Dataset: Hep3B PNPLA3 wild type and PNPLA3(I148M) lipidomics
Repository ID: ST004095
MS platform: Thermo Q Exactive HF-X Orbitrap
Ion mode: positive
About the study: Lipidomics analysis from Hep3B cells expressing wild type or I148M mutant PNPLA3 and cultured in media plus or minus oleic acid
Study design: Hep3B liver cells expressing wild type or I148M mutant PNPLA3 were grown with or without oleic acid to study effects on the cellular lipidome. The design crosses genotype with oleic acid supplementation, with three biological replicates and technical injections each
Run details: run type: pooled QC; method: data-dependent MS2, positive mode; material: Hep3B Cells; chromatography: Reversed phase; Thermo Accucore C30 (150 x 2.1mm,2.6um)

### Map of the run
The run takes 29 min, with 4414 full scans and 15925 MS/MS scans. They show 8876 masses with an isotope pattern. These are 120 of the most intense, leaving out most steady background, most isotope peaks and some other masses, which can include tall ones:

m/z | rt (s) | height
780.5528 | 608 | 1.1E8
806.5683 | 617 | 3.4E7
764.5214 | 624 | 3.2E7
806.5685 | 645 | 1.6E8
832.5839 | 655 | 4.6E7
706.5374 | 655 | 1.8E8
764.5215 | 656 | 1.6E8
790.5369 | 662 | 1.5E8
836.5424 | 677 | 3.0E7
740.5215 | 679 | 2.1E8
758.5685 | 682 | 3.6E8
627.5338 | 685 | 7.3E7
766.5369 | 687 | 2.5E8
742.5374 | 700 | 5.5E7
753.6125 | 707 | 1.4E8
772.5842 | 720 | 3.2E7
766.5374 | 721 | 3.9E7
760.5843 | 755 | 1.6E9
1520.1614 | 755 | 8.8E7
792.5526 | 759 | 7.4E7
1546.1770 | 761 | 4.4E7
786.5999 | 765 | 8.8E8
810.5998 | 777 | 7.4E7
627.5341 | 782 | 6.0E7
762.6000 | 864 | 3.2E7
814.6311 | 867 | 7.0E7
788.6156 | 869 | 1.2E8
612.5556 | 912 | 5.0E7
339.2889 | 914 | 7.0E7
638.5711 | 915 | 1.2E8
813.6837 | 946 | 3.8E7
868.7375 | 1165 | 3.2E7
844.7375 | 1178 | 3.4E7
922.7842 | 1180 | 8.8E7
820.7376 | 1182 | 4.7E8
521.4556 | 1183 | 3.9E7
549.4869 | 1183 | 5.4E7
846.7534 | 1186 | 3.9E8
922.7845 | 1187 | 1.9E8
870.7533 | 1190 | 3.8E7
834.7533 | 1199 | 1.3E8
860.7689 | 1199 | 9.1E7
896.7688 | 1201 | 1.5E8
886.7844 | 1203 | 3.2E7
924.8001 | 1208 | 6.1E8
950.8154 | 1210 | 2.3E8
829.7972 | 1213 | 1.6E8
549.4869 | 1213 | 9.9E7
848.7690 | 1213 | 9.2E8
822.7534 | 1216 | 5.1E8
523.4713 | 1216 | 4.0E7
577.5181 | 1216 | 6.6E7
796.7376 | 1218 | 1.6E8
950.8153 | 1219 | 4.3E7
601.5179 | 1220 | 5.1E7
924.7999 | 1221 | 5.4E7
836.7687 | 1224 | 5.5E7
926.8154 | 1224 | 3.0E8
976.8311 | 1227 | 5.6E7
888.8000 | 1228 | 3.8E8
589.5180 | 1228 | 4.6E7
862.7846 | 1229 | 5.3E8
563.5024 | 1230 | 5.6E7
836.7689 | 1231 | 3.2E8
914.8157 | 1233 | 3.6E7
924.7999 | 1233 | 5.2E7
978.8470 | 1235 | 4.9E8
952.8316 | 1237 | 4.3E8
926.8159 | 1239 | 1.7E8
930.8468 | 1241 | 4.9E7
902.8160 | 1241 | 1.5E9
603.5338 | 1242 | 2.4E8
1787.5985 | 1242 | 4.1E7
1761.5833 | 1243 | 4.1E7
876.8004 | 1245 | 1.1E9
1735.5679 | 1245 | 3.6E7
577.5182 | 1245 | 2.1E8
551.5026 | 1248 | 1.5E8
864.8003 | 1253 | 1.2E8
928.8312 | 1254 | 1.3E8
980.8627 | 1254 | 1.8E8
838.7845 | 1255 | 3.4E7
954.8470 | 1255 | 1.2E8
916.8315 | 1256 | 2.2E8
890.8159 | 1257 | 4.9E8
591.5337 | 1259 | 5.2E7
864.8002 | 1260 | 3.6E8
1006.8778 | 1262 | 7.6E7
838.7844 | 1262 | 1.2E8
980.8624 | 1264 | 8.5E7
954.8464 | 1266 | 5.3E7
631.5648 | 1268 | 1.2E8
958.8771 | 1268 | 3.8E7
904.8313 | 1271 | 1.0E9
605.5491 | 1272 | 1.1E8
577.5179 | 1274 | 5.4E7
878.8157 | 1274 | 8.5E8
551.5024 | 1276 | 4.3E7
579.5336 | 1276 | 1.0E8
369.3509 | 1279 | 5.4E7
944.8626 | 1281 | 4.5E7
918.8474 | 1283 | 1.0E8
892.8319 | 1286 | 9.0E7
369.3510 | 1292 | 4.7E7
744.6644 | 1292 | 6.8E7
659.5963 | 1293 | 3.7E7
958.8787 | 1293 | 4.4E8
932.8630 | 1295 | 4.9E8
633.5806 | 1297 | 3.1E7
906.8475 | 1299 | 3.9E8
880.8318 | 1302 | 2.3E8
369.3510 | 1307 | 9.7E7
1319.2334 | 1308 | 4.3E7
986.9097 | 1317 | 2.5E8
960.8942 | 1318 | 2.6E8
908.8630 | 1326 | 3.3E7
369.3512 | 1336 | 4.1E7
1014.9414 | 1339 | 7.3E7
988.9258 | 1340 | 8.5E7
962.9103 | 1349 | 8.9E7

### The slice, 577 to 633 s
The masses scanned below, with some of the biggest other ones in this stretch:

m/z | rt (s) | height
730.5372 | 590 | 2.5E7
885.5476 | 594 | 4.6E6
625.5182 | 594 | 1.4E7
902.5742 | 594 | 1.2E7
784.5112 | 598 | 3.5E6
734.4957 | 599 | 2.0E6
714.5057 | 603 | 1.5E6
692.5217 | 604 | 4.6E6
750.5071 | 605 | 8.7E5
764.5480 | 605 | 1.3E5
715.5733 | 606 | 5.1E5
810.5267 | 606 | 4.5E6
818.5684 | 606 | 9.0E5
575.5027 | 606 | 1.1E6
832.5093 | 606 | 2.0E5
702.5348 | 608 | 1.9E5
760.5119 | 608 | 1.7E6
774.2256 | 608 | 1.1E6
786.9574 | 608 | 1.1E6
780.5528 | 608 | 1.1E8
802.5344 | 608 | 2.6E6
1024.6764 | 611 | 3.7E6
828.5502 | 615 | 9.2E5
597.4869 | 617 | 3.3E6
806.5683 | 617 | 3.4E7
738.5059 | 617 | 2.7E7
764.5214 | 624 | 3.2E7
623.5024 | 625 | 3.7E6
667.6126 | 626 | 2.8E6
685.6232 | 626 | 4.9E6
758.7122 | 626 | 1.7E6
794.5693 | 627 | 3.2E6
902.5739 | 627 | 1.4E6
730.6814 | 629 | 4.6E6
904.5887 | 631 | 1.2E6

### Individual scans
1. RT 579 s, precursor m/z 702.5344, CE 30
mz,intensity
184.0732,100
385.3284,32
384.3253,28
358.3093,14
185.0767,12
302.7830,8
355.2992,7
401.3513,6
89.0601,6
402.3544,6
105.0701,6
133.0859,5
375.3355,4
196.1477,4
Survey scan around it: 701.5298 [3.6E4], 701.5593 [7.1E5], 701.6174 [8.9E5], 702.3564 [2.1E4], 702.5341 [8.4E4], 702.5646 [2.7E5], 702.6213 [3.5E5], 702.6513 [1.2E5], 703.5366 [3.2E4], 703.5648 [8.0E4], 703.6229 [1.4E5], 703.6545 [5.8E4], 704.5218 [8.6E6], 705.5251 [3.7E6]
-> Formula: undetermined. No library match. The spectrum may be mixed.

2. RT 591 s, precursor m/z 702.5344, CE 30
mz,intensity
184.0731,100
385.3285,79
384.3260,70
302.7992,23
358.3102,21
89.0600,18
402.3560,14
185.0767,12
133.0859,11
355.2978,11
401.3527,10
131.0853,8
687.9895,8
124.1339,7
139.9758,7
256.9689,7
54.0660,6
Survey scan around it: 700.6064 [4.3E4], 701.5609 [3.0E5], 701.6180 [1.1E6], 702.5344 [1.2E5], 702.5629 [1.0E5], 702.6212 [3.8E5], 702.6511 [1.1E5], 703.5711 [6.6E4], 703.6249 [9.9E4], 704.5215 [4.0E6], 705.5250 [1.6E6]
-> Formula: undetermined. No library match. The spectrum may be mixed.

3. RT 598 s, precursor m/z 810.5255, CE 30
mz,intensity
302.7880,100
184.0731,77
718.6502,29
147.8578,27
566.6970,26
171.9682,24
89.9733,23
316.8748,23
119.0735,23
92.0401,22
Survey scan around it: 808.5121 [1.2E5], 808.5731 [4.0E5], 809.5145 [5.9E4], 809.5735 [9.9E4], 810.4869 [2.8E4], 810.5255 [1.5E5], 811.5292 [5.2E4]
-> Composition C44H77NO10P+; not identified further. A better scan would help confirm this. Some main peaks are unassigned, so the spectrum may be mixed.

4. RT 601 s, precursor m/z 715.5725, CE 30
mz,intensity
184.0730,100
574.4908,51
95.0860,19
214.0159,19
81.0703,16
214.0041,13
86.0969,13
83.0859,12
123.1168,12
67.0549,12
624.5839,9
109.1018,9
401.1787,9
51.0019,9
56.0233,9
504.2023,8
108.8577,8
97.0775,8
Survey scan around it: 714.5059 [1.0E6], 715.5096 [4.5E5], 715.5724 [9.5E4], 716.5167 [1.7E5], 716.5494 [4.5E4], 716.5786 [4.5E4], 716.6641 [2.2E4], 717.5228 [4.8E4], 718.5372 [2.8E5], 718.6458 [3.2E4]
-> A weak lead: SM 35:2;O2, C40H79N2O6P, [M+H]+. A better scan would help confirm this. The spectrum may be mixed.
Assigned peaks: 67.0549 C5H7+; 81.0703 C6H9+; 83.0859 C6H11+; 86.0969 C5H12N+; 95.0860 C7H11+; 109.1018 C8H13+; 123.1168 C9H15+; 184.0730 C5H15NO4P+

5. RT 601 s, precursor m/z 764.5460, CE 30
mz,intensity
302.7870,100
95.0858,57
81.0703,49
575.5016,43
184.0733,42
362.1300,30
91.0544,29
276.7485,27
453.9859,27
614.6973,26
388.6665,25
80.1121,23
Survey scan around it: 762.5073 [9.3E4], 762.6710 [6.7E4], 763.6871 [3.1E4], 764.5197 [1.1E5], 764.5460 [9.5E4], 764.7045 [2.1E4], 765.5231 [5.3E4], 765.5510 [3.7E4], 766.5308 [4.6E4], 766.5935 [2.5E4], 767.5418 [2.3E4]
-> Formula: undetermined. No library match. The spectrum may be mixed.

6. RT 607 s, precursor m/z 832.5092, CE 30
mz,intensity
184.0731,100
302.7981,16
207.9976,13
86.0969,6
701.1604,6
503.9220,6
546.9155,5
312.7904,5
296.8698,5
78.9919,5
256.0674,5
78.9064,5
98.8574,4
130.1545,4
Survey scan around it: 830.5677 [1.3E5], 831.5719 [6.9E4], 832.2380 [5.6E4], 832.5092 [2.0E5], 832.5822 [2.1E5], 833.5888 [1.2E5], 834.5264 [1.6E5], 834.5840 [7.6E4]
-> Composition C44H76NNaO10P+; not identified further. Likely class: Glycerophospholipids. Another ion of the same compound would help confirm this.
Assigned peaks: 86.0969 C5H12N+; 207.9976 C3H8NNaO6P+

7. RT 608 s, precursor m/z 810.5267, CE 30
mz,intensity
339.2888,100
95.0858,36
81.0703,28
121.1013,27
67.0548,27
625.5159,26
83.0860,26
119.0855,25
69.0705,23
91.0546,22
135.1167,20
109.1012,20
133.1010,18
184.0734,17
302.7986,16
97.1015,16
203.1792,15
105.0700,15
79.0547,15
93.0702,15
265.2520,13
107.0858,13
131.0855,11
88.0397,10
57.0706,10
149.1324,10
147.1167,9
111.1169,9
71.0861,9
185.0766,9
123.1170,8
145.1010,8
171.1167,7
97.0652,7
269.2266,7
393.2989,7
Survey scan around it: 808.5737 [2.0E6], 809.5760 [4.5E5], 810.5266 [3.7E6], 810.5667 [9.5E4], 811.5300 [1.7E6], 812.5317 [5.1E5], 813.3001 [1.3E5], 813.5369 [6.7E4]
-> Composition C44H77NO10P+; not identified further. Likely class: Glycerophospholipids.
Assigned peaks: 57.0706 C4H9+; 67.0548 C5H7+; 69.0705 C5H9+; 71.0861 C5H11+; 79.0547 C6H7+; 81.0703 C6H9+; 83.0860 C6H11+; 88.0397 C3H6NO2+; 91.0546 C7H7+; 93.0702 C7H9+; 95.0858 C7H11+; 97.0652 C6H9O+; 97.1015 C7H13+; 105.0700 C8H9+; 107.0858 C8H11+; 109.1012 C8H13+; 111.1169 C8H15+; 119.0855 C9H11+; 121.1013 C9H13+; 123.1170 C9H15+; 131.0855 C10H11+; 133.1010 C10H13+; 135.1167 C10H15+; 145.1010 C11H13+; 147.1167 C11H15+; 149.1324 C11H17+; 171.1167 C13H15+; 184.0734 C5H15NO4P+; 203.1792 C15H23+; 269.2266 C20H29+

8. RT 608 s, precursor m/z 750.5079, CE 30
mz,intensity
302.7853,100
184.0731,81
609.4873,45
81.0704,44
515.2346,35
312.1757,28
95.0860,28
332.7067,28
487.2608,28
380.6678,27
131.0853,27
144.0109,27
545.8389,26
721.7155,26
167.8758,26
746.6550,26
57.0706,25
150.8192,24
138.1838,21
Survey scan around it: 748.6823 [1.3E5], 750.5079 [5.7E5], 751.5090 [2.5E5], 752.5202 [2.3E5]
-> Formula only (level 4): ion C42H73NO8P+; adduct uncertain.
Assigned peaks: 57.0706 C4H9+; 81.0704 C6H9+; 95.0860 C7H11+; 131.0853 C10H11+; 184.0731 C5H15NO4P+; 312.1757 C23H22N+

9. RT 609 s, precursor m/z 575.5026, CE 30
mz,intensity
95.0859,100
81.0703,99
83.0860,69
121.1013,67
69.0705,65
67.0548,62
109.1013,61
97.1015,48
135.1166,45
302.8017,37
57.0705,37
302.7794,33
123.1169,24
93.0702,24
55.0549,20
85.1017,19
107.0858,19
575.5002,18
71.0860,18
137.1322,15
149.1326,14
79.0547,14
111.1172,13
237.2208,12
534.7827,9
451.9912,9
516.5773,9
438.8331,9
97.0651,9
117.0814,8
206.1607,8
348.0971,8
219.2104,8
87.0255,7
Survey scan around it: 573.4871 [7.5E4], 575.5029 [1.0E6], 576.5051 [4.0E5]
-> Composition C37H67O4+; not identified further. Likely class: Glycerolipids.
Assigned peaks: 55.0549 C4H7+; 57.0705 C4H9+; 67.0548 C5H7+; 69.0705 C5H9+; 71.0860 C5H11+; 79.0547 C6H7+; 81.0703 C6H9+; 83.0860 C6H11+; 85.1017 C6H13+; 93.0702 C7H9+; 95.0859 C7H11+; 97.0651 C6H9O+; 97.1015 C7H13+; 107.0858 C8H11+; 109.1013 C8H13+; 111.1172 C8H15+; 121.1013 C9H13+; 123.1169 C9H15+; 135.1166 C10H15+; 137.1322 C10H17+; 149.1326 C11H17+; 219.2104 C16H27+; 575.5002 C37H67O4+ (precursor)

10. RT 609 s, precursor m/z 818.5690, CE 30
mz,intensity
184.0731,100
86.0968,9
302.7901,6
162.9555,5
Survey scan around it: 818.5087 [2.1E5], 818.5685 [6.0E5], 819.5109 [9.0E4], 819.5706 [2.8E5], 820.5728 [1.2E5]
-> Ion formula probably C47H81NO8P+. A better scan would help confirm this.
Assigned peaks: 86.0968 C5H12N+; 184.0731 C5H15NO4P+

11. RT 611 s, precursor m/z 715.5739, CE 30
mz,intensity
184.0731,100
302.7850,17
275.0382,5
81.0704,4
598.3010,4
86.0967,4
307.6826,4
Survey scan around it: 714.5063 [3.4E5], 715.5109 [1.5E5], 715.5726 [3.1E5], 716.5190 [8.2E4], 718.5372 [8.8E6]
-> Lipid: SM 35:2;O2 (C40H79N2O6P, [M+H]+). Only the total of carbons and double bonds is known.
Assigned peaks: 81.0704 C6H9+; 86.0967 C5H12N+; 184.0731 C5H15NO4P+

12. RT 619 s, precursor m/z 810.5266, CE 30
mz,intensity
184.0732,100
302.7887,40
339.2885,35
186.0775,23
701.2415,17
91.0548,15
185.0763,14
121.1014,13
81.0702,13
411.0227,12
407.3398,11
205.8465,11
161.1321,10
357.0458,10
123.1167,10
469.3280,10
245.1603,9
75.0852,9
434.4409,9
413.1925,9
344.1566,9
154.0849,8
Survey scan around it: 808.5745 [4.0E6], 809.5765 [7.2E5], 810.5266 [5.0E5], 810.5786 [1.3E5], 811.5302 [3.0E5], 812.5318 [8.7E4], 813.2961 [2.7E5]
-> Likely formula C44H76NO10P ([M+H]+, ion C44H77NO10P+). Likely class: Glycerophospholipids.
Assigned peaks: 81.0702 C6H9+; 91.0548 C7H7+; 121.1014 C9H13+; 123.1167 C9H15+; 161.1321 C12H17+; 184.0732 C5H15NO4P+; 407.3398 C25H45NO3+•

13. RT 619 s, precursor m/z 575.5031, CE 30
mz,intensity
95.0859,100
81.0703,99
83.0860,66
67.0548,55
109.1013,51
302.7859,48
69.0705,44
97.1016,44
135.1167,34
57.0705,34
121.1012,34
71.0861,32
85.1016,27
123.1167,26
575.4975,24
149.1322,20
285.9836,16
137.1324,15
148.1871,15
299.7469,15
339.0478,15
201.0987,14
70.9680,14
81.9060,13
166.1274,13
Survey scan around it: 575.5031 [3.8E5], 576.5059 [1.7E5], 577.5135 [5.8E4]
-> Composition C37H67O4+; not identified further. Likely class: Glycerolipids.
Assigned peaks: 57.0705 C4H9+; 67.0548 C5H7+; 69.0705 C5H9+; 71.0861 C5H11+; 81.0703 C6H9+; 83.0860 C6H11+; 85.1016 C6H13+; 95.0859 C7H11+; 97.1016 C7H13+; 109.1013 C8H13+; 121.1012 C9H13+; 123.1167 C9H15+; 135.1167 C10H15+; 137.1324 C10H17+; 149.1322 C11H17+

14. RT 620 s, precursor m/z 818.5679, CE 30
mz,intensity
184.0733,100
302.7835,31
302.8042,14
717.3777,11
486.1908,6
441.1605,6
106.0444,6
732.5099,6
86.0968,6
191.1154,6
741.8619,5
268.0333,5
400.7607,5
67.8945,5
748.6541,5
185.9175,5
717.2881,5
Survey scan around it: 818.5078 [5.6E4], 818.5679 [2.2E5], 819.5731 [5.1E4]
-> Ion formula probably C47H81NO8P+.
Assigned peaks: 86.0968 C5H12N+; 184.0733 C5H15NO4P+

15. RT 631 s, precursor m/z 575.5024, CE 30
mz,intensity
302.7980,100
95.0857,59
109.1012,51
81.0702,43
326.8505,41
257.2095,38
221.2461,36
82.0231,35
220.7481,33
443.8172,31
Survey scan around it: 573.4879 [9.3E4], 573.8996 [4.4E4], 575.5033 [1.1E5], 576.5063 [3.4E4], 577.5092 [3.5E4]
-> Ion formula probably C37H67O4+. Some main peaks are unassigned, so the spectrum may be mixed.

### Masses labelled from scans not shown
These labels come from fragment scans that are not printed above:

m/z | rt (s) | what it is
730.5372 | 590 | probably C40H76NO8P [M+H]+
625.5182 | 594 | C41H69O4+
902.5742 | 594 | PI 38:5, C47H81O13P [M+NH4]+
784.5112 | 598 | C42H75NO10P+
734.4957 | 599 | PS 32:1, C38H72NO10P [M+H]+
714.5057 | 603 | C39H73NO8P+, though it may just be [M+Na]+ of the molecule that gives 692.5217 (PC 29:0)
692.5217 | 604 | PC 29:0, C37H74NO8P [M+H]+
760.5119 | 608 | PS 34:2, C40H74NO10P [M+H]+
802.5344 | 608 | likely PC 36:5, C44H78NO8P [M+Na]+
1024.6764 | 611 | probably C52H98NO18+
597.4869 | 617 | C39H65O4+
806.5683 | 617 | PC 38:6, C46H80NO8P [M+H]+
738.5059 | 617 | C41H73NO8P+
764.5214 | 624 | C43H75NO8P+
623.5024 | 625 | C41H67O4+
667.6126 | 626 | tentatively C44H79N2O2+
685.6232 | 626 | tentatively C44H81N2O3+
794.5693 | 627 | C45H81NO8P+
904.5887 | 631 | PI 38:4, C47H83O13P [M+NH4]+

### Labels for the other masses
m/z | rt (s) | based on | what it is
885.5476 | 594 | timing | probably [M+H]+ of the molecule that gives 902.5742 (PI 38:5)
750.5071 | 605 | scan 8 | C42H73NO8P+
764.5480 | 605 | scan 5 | unlabelled
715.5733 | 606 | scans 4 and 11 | SM 35:2;O2, C40H79N2O6P [M+H]+
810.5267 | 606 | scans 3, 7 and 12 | probably C44H76NO10P [M+H]+
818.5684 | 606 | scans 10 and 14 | tentatively C47H81NO8P+
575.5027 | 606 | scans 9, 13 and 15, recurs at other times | C37H67O4+ (perhaps background, or a peak's tail)
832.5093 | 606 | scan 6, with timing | probably [M+Na]+ of the molecule that gives 810.5267 (C44H76NO10P)
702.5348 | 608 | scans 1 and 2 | unlabelled
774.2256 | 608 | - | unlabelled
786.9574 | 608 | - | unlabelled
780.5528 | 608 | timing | probably [M+H]+ of the molecule that gives 802.5344 (likely PC 36:5)
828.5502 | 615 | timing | probably [M+Na]+ of the molecule that gives 806.5683 (PC 38:6)
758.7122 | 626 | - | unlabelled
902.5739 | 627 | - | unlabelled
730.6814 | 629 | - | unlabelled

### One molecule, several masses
- At 594 s, 2 masses probably come from one molecule, PI 38:5 (C47H81O13P): 902.5742 [M+NH4]+ and 885.5476 [M+H]+.
- At 606 s, 2 masses probably come from one molecule, C44H76NO10P: 810.5267 [M+H]+ and 832.5093 [M+Na]+.
- At 608 s, 2 masses probably come from one molecule, likely PC 36:5 (C44H78NO8P): 802.5344 [M+Na]+ and 780.5528 [M+H]+.
- At 617 s, 2 masses probably come from one molecule, PC 38:6 (C46H80NO8P): 806.5683 [M+H]+ and 828.5502 [M+Na]+.